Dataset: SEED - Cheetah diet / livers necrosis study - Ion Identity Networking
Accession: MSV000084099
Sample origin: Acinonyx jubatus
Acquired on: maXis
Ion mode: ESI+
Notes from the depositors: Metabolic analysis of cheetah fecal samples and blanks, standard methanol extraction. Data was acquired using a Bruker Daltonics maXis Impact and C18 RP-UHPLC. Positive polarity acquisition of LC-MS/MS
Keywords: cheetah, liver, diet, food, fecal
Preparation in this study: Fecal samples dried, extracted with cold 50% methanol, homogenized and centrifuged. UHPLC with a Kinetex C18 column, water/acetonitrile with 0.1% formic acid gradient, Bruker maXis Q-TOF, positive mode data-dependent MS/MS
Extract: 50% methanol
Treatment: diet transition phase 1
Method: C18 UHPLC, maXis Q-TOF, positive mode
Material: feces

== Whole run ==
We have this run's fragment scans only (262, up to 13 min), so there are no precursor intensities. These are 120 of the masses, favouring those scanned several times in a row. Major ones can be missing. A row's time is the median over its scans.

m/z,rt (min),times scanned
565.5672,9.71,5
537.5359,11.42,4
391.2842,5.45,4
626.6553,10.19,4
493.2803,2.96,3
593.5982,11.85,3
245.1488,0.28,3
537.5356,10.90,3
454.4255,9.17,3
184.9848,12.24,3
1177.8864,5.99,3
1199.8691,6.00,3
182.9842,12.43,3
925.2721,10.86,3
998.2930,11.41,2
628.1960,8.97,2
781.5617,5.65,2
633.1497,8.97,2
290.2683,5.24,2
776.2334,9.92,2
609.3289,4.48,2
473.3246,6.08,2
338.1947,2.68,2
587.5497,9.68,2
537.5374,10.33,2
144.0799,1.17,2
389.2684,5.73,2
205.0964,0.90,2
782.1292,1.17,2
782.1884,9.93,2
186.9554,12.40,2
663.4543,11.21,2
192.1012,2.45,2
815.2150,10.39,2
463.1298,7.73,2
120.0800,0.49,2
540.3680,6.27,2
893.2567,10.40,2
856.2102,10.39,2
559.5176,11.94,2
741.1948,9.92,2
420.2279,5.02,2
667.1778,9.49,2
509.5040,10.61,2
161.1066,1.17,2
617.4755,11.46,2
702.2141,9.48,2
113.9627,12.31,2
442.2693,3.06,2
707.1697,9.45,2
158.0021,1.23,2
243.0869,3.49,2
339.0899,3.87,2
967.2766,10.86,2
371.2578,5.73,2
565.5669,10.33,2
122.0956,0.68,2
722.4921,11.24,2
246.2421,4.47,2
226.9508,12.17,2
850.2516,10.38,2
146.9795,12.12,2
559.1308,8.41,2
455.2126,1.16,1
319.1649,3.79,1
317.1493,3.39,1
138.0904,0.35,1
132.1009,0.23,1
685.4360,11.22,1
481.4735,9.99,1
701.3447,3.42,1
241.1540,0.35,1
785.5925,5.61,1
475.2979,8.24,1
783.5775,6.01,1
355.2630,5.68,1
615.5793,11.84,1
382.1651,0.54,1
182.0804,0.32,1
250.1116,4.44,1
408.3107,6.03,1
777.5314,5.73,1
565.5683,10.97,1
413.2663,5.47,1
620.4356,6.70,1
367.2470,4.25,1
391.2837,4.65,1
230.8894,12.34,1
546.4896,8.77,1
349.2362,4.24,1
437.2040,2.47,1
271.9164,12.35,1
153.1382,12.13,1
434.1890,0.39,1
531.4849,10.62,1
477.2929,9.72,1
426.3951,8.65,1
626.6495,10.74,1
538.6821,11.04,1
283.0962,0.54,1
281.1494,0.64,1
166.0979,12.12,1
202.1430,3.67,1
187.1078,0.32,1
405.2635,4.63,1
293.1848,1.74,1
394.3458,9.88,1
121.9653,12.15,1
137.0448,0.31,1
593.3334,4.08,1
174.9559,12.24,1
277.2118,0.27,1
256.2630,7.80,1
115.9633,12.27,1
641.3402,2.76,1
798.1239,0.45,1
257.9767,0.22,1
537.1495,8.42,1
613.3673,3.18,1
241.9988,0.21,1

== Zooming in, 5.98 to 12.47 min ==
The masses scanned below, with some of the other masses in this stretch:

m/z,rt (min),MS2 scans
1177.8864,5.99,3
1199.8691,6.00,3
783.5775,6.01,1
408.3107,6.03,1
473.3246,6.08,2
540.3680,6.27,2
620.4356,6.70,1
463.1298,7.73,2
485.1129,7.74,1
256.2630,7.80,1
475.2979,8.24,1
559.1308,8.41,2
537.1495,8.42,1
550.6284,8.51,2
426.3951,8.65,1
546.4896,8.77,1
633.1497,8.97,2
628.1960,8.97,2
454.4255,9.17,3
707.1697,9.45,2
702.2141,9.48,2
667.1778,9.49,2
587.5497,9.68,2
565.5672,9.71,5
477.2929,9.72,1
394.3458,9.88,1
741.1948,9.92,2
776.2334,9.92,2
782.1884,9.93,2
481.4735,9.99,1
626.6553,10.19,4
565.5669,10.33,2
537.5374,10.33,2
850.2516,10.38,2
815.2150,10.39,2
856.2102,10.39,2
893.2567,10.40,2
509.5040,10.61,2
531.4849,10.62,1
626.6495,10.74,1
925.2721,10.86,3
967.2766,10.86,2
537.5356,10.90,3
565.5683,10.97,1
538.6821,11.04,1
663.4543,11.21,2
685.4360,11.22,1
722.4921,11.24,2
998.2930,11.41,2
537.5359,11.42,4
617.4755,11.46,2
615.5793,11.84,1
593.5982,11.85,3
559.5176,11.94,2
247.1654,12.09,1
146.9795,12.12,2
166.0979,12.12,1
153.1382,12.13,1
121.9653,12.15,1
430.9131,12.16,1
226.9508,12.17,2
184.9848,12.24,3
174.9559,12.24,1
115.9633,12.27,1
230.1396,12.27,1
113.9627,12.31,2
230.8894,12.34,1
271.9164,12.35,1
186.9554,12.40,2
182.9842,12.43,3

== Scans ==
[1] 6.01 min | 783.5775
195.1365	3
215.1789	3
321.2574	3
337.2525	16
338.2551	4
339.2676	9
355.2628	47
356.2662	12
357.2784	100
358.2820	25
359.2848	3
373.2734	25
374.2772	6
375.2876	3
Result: [M+H]+ of C48H78O8; a weak lead is CC(CCC(=O)O)C1CCC2C3C(O)CC4CC(OC(=O)CCC(C)C5CCC6C7C(O)CC8CC(O)CCC8(C)C7CC(O)C56C)CCC4(C)C3CCC12C or something close to it.
Chance of each structure for C48H78O8 [M+H]+:
0.38 CC(CCC(=O)O)C1CCC2C3C(O)CC4CC(OC(=O)CCC(C)C5CCC6C7C(O)CC8CC(O)CCC8(C)C7CC(O)C56C)CCC4(C)C3CCC12C
0.10 CC(CCC(=O)OC1CCC2(C)C(C1)CC(O)C1C2CC(O)C2(C)C(C(C)CCC(=O)O)CCC12)C1CCC2C3CCC4CC(O)CCC4(C)C3CC(O)C12C
0.07 CC(CCC(=O)OC1CCC2(C)C(C1)CC(O)C1C2CC(O)C2(C)C(C(C)CCC(=O)O)CCC12)C1CCC2C3C(O)CC4CC(O)CCC4(C)C3CCC12C
0.45 none of these
Assigned peaks:
337.2525 = C24H33O+
339.2676 = C24H35O+
355.2628 = C24H35O2+
357.2784 = C24H37O2+
373.2734 = C24H37O3+

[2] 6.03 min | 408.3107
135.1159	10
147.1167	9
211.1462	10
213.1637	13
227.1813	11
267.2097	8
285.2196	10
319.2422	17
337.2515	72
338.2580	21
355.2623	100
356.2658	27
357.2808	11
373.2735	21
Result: [M+NH4]+ of C24H38O4; a weak lead is 7alpha-hydroxy-3-oxo-5beta-cholan-24-oate, CC(CCC(=O)O)C1CCC2C3C(O)CC4CC(=O)CCC4(C)C3CCC12C or something close to it. Likely class: Steroids and steroid derivatives.
Chance of each structure for C24H38O4 [M+NH4]+:
0.40 7alpha-hydroxy-3-oxo-5beta-cholan-24-oate, CC(CCC(=O)O)C1CCC2C3C(O)CC4CC(=O)CCC4(C)C3CCC12C
0.24 12alpha-hydroxy-3-oxo-5beta-cholan-24-oate, CC(CCC(=O)O)C1CCC2C3CCC4CC(=O)CCC4(C)C3CC(O)C12C
0.06 3beta-Hydroxy-11-oxo-5beta-cholan-24-oic Acid, CC(CCC(=O)O)C1CCC2C3CCC4CC(O)CCC4(C)C3C(=O)CC12C
0.05 CC(CCC(=O)O)C1CCC2C3CC(=O)C4CC(O)CCC4(C)C3CCC12C
0.25 none of these
Assigned peaks:
135.1159 = C10H15+
147.1167 = C11H15+
211.1462 = C16H19+
213.1637 = C16H21+
319.2422 = C24H31+
337.2515 = C24H33O+
338.2580 = C24H34O+•
355.2623 = C24H35O2+ (2 H2O + NH3 lost)
373.2735 = C24H37O3+ (H2O + NH3 lost)

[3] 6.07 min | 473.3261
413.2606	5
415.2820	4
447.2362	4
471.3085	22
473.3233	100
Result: Best ion formula, uncertain: C27H46NaO5+. This scan alone may not settle the call.

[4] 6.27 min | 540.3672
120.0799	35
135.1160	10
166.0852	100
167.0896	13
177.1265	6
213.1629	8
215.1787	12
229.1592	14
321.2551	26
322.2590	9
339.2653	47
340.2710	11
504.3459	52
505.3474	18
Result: [M+H]+ of C33H49NO5, probably Phe-DCA, CC(CCC(=O)NC(Cc1ccccc1)C(=O)O)C1CCC2C3CCC4CC(O)CCC4(C)C3CC(O)C12C. Likely class: Steroids and steroid derivatives.
Chance of each structure for C33H49NO5 [M+H]+:
0.71 Phe-DCA, CC(CCC(=O)NC(Cc1ccccc1)C(=O)O)C1CCC2C3CCC4CC(O)CCC4(C)C3CC(O)C12C
0.04 Phenylalanine conjugated chenodeoxycholic acid, CC(CCC(=O)NC(Cc1ccccc1)C(=O)O)C1CCC2C3C(O)CC4CC(O)CCC4(C)C3CCC12C
0.25 none of these
Assigned peaks:
120.0799 = C8H10N+ phenylalanine immonium
135.1160 = C10H15+
166.0852 = C9H12NO2+ (piece *NC(Cc1ccccc1)C(=O)O)
177.1265 = C12H17O+
213.1629 = C16H21+
215.1787 = C16H23+
321.2551 = C24H33+
339.2653 = C24H35O+
504.3459 = C33H46NO3+ (2 H2O lost)

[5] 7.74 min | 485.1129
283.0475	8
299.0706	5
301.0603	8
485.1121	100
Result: Reads as siloxane background ion. This scan alone may not settle the call.

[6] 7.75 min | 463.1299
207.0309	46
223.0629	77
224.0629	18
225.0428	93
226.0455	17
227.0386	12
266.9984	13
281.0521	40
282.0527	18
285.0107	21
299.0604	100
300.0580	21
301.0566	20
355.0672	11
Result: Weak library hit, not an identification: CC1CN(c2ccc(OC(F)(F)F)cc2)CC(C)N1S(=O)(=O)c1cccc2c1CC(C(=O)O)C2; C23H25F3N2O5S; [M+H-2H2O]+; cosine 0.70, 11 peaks. No formula scored well.

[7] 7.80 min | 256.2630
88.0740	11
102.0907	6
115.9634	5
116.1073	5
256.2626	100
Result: The ion is C16H34NO+. This scan alone may not settle the call.

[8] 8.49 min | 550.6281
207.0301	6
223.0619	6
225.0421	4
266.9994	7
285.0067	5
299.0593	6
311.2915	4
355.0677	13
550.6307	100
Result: Reads as siloxane background ion.

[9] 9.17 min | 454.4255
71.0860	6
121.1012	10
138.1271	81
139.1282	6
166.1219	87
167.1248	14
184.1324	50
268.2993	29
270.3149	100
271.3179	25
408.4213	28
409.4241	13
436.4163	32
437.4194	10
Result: [M+H]+ of C28H55NO3; a weak lead is 10-(octadecylamino)-10-oxodecanoic acid, CCCCCCCCCCCCCCCCCCNC(=O)CCCCCCCCC(=O)O or something close to it.
Assigned peaks:
71.0860 = C5H11+
121.1012 = C9H13+
138.1271 = C9H16N+
166.1219 = C10H16NO+
184.1324 = C10H18NO2+
268.2993 = C18H38N+ (C10H18O3 lost)
270.3149 = C18H40N+ (C10H16O3 lost)

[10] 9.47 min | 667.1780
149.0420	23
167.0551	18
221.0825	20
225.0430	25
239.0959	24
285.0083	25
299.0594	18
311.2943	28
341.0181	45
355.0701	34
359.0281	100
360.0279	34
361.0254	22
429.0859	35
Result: Reads as siloxane background ion.

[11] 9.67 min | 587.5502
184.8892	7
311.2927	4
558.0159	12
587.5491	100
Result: Reads as inorganic or metal-containing ion. This scan alone may not settle the call.

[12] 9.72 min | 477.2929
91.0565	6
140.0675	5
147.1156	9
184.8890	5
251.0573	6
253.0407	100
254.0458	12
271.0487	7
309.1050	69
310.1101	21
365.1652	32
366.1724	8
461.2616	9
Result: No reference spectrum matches. Formula candidates: C30H41N2OS+ 0.13. By mass alone: 147.1156 C11H15+.

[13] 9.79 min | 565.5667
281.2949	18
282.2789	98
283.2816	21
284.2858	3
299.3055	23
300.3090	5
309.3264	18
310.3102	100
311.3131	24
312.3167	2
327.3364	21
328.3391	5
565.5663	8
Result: Likely N-[2-(hexadecanoylamino)ethyl]octadecanamide, CCCCCCCCCCCCCCCCCC(=O)NCCNC(=O)CCCCCCCCCCCCCCC or a close isomer (C36H72N2O2, [M+H]+).
Assigned peaks:
281.2949 = C18H37N2+
282.2789 = C18H36NO+
299.3055 = C18H39N2O+
309.3264 = C20H41N2+
310.3102 = C20H40NO+
327.3364 = C20H43N2O+
565.5663 = precursor

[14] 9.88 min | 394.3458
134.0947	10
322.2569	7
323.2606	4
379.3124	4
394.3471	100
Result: The ion is C28H44N+. This scan alone may not settle the call.

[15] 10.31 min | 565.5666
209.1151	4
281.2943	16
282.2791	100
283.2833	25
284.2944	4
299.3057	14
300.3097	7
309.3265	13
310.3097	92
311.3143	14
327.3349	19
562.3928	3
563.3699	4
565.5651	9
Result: Likely N-[2-(hexadecanoylamino)ethyl]octadecanamide, CCCCCCCCCCCCCCCCCC(=O)NCCNC(=O)CCCCCCCCCCCCCCC or a close isomer (C36H72N2O2, [M+H]+). Likely class: Fatty Acyls.
Assigned peaks:
281.2943 = C18H37N2+
282.2791 = C18H36NO+
284.2944 = C18H38NO+
299.3057 = C18H39N2O+
309.3265 = C20H41N2+
310.3097 = C20H40NO+
327.3349 = C20H43N2O+
565.5651 = precursor

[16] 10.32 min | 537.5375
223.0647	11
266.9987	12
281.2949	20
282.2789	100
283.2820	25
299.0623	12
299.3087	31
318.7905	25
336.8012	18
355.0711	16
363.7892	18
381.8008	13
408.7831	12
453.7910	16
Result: Likely N-[2-(hexadecanoylamino)ethyl]hexadecanamide, CCCCCCCCCCCCCCCC(=O)NCCNC(=O)CCCCCCCCCCCCCCC or a close isomer (C34H68N2O2, [M+H]+). Much of the strong signal is not assigned to this ion.

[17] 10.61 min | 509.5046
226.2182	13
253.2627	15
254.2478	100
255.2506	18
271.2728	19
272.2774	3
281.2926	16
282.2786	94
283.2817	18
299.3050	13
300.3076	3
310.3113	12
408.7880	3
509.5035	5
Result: [M+H]+ of C32H64N2O2; a weak lead is N-[2-(tetradecanoylamino)ethyl]hexadecanamide, CCCCCCCCCCCCCCCC(=O)NCCNC(=O)CCCCCCCCCCCCC or something close to it. Likely class: Fatty Acyls.
Assigned peaks:
253.2627 = C16H33N2+
254.2478 = C16H32NO+
271.2728 = C16H35N2O+
281.2926 = C18H37N2+
282.2786 = C18H36NO+
299.3050 = C18H39N2O+
509.5035 = precursor

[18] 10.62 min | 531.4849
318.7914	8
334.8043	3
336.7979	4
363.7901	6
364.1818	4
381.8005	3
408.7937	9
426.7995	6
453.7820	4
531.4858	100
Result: Elutes with scan 17, and together they fit one molecule, C32H64N2O2, as [M+H]+ there and [M+Na]+ here. So this ion is probably C32H64N2NaO2+.

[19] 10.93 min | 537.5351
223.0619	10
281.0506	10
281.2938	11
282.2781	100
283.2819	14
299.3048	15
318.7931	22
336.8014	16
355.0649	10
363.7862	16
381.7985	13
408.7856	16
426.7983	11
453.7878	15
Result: Likely N-[2-(hexadecanoylamino)ethyl]hexadecanamide, CCCCCCCCCCCCCCCC(=O)NCCNC(=O)CCCCCCCCCCCCCCC or a close isomer (C34H68N2O2, [M+H]+). Much of the strong signal is not assigned to this ion.

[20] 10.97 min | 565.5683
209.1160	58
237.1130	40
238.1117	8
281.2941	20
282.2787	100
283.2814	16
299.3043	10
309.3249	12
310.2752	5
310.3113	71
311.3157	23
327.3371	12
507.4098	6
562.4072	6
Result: Likely N-[2-(hexadecanoylamino)ethyl]octadecanamide, CCCCCCCCCCCCCCCCCC(=O)NCCNC(=O)CCCCCCCCCCCCCCC or a close isomer (C36H72N2O2, [M+H]+).

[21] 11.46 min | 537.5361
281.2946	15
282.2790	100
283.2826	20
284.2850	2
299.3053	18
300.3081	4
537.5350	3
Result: [M+H]+ of C34H68N2O2; a weak lead is N-[2-(hexadecanoylamino)ethyl]hexadecanamide, CCCCCCCCCCCCCCCC(=O)NCCNC(=O)CCCCCCCCCCCCCCC or something close to it. Likely class: Fatty Acyls.
Assigned peaks:
281.2946 = C18H37N2+
282.2790 = C18H36NO+
299.3053 = C18H39N2O+
537.5350 = precursor

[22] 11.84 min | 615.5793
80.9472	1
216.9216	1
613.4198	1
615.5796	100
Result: The ion is C38H76N2NaO2+. Another ion of the same compound would help confirm this.

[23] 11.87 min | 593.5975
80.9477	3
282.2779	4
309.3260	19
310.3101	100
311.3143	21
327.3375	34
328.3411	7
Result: Likely CCCCCCCCCCCCCCCCCC(=O)NCCNC(=O)CCCCCCCCCCCCCCCCC or a close isomer (C38H76N2O2, [M+H]+). Likely class: Fatty Acyls.
Assigned peaks:
309.3260 = C20H41N2+
310.3101 = C20H40NO+
327.3375 = C20H43N2O+

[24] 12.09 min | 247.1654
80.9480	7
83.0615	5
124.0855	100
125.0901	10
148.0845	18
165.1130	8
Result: Best ion formula, uncertain: C12H19N6+.
Assigned peaks:
124.0855 = C6H10N3+ (C6H9N3 lost)
165.1130 = C8H13N4+ (C4H6N2 lost)

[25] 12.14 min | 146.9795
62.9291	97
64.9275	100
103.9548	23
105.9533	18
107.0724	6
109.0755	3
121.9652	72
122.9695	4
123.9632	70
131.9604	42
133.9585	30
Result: Reads as inorganic or metal-containing ion.

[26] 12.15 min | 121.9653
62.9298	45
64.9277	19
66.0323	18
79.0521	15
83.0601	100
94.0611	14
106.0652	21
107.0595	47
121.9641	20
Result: Reads as inorganic or metal-containing ion.

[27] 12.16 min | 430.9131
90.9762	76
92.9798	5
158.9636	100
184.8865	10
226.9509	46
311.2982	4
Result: Reads as salt cluster ion.

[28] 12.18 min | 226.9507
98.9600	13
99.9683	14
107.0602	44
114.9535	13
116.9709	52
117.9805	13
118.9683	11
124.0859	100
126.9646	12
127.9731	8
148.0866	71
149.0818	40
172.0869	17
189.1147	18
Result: Reads as salt cluster ion. This scan alone may not settle the call.

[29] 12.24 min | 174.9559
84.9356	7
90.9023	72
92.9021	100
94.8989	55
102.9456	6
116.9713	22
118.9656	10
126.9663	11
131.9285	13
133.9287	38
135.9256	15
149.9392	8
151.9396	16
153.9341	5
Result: Reads as inorganic or metal-containing ion.

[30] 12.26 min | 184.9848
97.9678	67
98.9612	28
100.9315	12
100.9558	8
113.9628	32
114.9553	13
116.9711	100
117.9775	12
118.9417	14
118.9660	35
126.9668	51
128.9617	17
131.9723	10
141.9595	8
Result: Reads as inorganic or metal-containing ion.

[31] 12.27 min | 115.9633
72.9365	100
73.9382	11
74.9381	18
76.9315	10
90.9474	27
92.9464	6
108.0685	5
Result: Reads as inorganic or metal-containing ion.

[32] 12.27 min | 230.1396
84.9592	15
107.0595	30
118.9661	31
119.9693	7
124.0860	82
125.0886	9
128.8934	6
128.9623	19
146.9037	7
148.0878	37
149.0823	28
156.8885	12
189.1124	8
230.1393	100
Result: Best ion formula, uncertain: C12H16N5+. This scan alone may not settle the call.
Assigned peaks:
107.0595 = C6H7N2+ (C6H9N3 lost)
124.0860 = C6H10N3+ (C6H6N2 lost)
149.0823 = C7H9N4+ (C5H7N lost)
189.1124 = C10H13N4+ (C2H3N lost)
230.1393 = precursor

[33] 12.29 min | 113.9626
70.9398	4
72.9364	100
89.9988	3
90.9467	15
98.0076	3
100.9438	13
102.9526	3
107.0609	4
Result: Reads as inorganic or metal-containing ion.

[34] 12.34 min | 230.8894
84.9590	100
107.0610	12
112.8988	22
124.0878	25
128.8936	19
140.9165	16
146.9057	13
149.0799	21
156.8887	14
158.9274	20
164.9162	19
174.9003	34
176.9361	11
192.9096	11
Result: Reads as inorganic or metal-containing ion.

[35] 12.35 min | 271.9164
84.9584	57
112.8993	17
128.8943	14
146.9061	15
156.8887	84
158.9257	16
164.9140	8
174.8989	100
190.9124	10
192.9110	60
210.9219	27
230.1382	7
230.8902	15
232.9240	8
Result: Reads as inorganic or metal-containing ion.

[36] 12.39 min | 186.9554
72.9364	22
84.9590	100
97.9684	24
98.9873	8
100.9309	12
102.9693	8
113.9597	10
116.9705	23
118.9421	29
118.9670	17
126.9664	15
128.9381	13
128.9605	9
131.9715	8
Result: Reads as inorganic or metal-containing ion.

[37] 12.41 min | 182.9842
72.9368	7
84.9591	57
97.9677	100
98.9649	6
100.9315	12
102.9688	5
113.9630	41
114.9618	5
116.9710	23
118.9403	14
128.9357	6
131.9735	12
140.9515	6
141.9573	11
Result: Reads as inorganic or metal-containing ion.

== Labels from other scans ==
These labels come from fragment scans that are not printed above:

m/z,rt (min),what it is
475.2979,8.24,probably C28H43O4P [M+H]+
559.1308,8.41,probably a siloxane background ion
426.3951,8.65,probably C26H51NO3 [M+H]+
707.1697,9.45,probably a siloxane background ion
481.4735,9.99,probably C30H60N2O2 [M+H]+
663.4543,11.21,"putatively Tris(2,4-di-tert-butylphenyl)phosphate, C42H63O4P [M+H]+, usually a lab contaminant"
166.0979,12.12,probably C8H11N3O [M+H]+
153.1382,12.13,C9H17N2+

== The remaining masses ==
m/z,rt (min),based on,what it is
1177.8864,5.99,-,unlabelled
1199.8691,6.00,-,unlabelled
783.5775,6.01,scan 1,"tentatively CC(CCC(=O)O)C1CCC2C3C(O)CC4CC(OC(=O)CCC(C)C5CCC6C7C(O)CC8CC(O)CCC8(C)C7CC(O)C56C)CCC4(C)C3CCC12C or an isomer, C48H78O8 [M+H]+"
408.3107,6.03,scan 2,"tentatively 7alpha-hydroxy-3-oxo-5beta-cholan-24-oate or an isomer, C24H38O4 [M+NH4]+"
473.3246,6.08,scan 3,tentatively C27H46NaO5+
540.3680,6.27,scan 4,"likely Phe-DCA, C33H49NO5 [M+H]+"
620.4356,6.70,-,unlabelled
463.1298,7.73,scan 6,unlabelled
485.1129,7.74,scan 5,probably a siloxane background ion
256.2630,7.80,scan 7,probably C16H34NO+
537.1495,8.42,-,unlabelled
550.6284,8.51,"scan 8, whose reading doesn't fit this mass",unlabelled
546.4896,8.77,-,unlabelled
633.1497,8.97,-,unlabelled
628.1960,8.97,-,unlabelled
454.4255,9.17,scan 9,"tentatively 10-(octadecylamino)-10-oxodecanoic acid or an isomer, C28H55NO3 [M+H]+, usually a lab contaminant"
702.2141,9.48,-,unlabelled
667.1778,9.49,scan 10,probably a siloxane background ion
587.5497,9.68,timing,"probably [M+Na]+ of the molecule that gives 565.5672 (likely N-[2-(hexadecanoylamino)ethyl]octadecanamide or an isomer), usually a lab contaminant"
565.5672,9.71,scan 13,"likely N-[2-(hexadecanoylamino)ethyl]octadecanamide or an isomer, C36H72N2O2 [M+H]+, usually a lab contaminant"
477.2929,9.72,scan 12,unlabelled
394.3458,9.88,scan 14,probably C28H44N+
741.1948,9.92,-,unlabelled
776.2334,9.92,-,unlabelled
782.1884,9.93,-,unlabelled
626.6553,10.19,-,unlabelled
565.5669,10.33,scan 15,"likely N-[2-(hexadecanoylamino)ethyl]octadecanamide or an isomer, C36H72N2O2 [M+H]+, usually a lab contaminant"
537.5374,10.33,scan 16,"likely N-[2-(hexadecanoylamino)ethyl]hexadecanamide or an isomer, C34H68N2O2 [M+H]+ (the spectrum may be mixed), usually a lab contaminant"
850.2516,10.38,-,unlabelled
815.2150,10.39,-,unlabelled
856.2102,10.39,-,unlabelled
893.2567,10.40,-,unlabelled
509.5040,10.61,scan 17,"tentatively N-[2-(tetradecanoylamino)ethyl]hexadecanamide or an isomer, C32H64N2O2 [M+H]+, usually a lab contaminant"
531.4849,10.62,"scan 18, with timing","probably [M+Na]+ of the molecule that gives 509.5040 (C32H64N2O2), usually a lab contaminant"
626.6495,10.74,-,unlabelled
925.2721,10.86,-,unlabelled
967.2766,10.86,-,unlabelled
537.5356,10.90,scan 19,"likely N-[2-(hexadecanoylamino)ethyl]hexadecanamide or an isomer, C34H68N2O2 [M+H]+ (the spectrum may be mixed), usually a lab contaminant"
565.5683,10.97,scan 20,"likely N-[2-(hexadecanoylamino)ethyl]octadecanamide or an isomer, C36H72N2O2 [M+H]+, usually a lab contaminant"
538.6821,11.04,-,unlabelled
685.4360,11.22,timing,"probably [M+Na]+ of the molecule that gives 663.4543 (putatively Tris(2,4-di-tert-butylphenyl)phosphate), usually a lab contaminant"
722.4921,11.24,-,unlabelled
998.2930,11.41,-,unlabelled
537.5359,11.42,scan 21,"tentatively N-[2-(hexadecanoylamino)ethyl]hexadecanamide or an isomer, C34H68N2O2 [M+H]+, usually a lab contaminant"
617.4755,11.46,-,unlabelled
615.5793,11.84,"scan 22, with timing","probably [M+Na]+ of the molecule that gives 593.5982 (C38H76N2O2), usually a lab contaminant"
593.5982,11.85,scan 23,"likely CCCCCCCCCCCCCCCCCC(=O)NCCNC(=O)CCCCCCCCCCCCCCCCC or an isomer, C38H76N2O2 [M+H]+, usually a lab contaminant"
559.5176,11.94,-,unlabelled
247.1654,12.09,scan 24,tentatively C12H19N6+
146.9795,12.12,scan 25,probably an inorganic or metal-containing ion
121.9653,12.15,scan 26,probably an inorganic or metal-containing ion
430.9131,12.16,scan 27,probably a salt cluster ion
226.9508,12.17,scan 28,probably a salt cluster ion
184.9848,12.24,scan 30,probably an inorganic or metal-containing ion
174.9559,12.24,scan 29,probably an inorganic or metal-containing ion
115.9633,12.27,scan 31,probably an inorganic or metal-containing ion
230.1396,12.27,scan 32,tentatively C12H16N5+
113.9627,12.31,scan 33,probably an inorganic or metal-containing ion
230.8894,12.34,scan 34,probably an inorganic or metal-containing ion
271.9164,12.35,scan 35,probably an inorganic or metal-containing ion
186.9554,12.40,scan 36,probably an inorganic or metal-containing ion
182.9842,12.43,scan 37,probably an inorganic or metal-containing ion

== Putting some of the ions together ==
- At 9.71 min, 2 masses probably come from one molecule, likely N-[2-(hexadecanoylamino)ethyl]octadecanamide or an isomer (C36H72N2O2), usually a lab contaminant: 565.5672 [M+H]+ and 587.5497 [M+Na]+.
- At 10.61 min, 2 masses probably come from one molecule, tentatively N-[2-(tetradecanoylamino)ethyl]hexadecanamide or an isomer (C32H64N2O2), usually a lab contaminant: 509.5040 [M+H]+ and 531.4849 [M+Na]+.
- At 11.21 min, 2 masses probably come from one molecule, putatively Tris(2,4-di-tert-butylphenyl)phosphate (C42H63O4P), usually a lab contaminant: 663.4543 [M+H]+ and 685.4360 [M+Na]+.
- At 11.85 min, 2 masses probably come from one molecule, likely CCCCCCCCCCCCCCCCCC(=O)NCCNC(=O)CCCCCCCCCCCCCCCCC or an isomer (C38H76N2O2), usually a lab contaminant: 593.5982 [M+H]+ and 615.5793 [M+Na]+.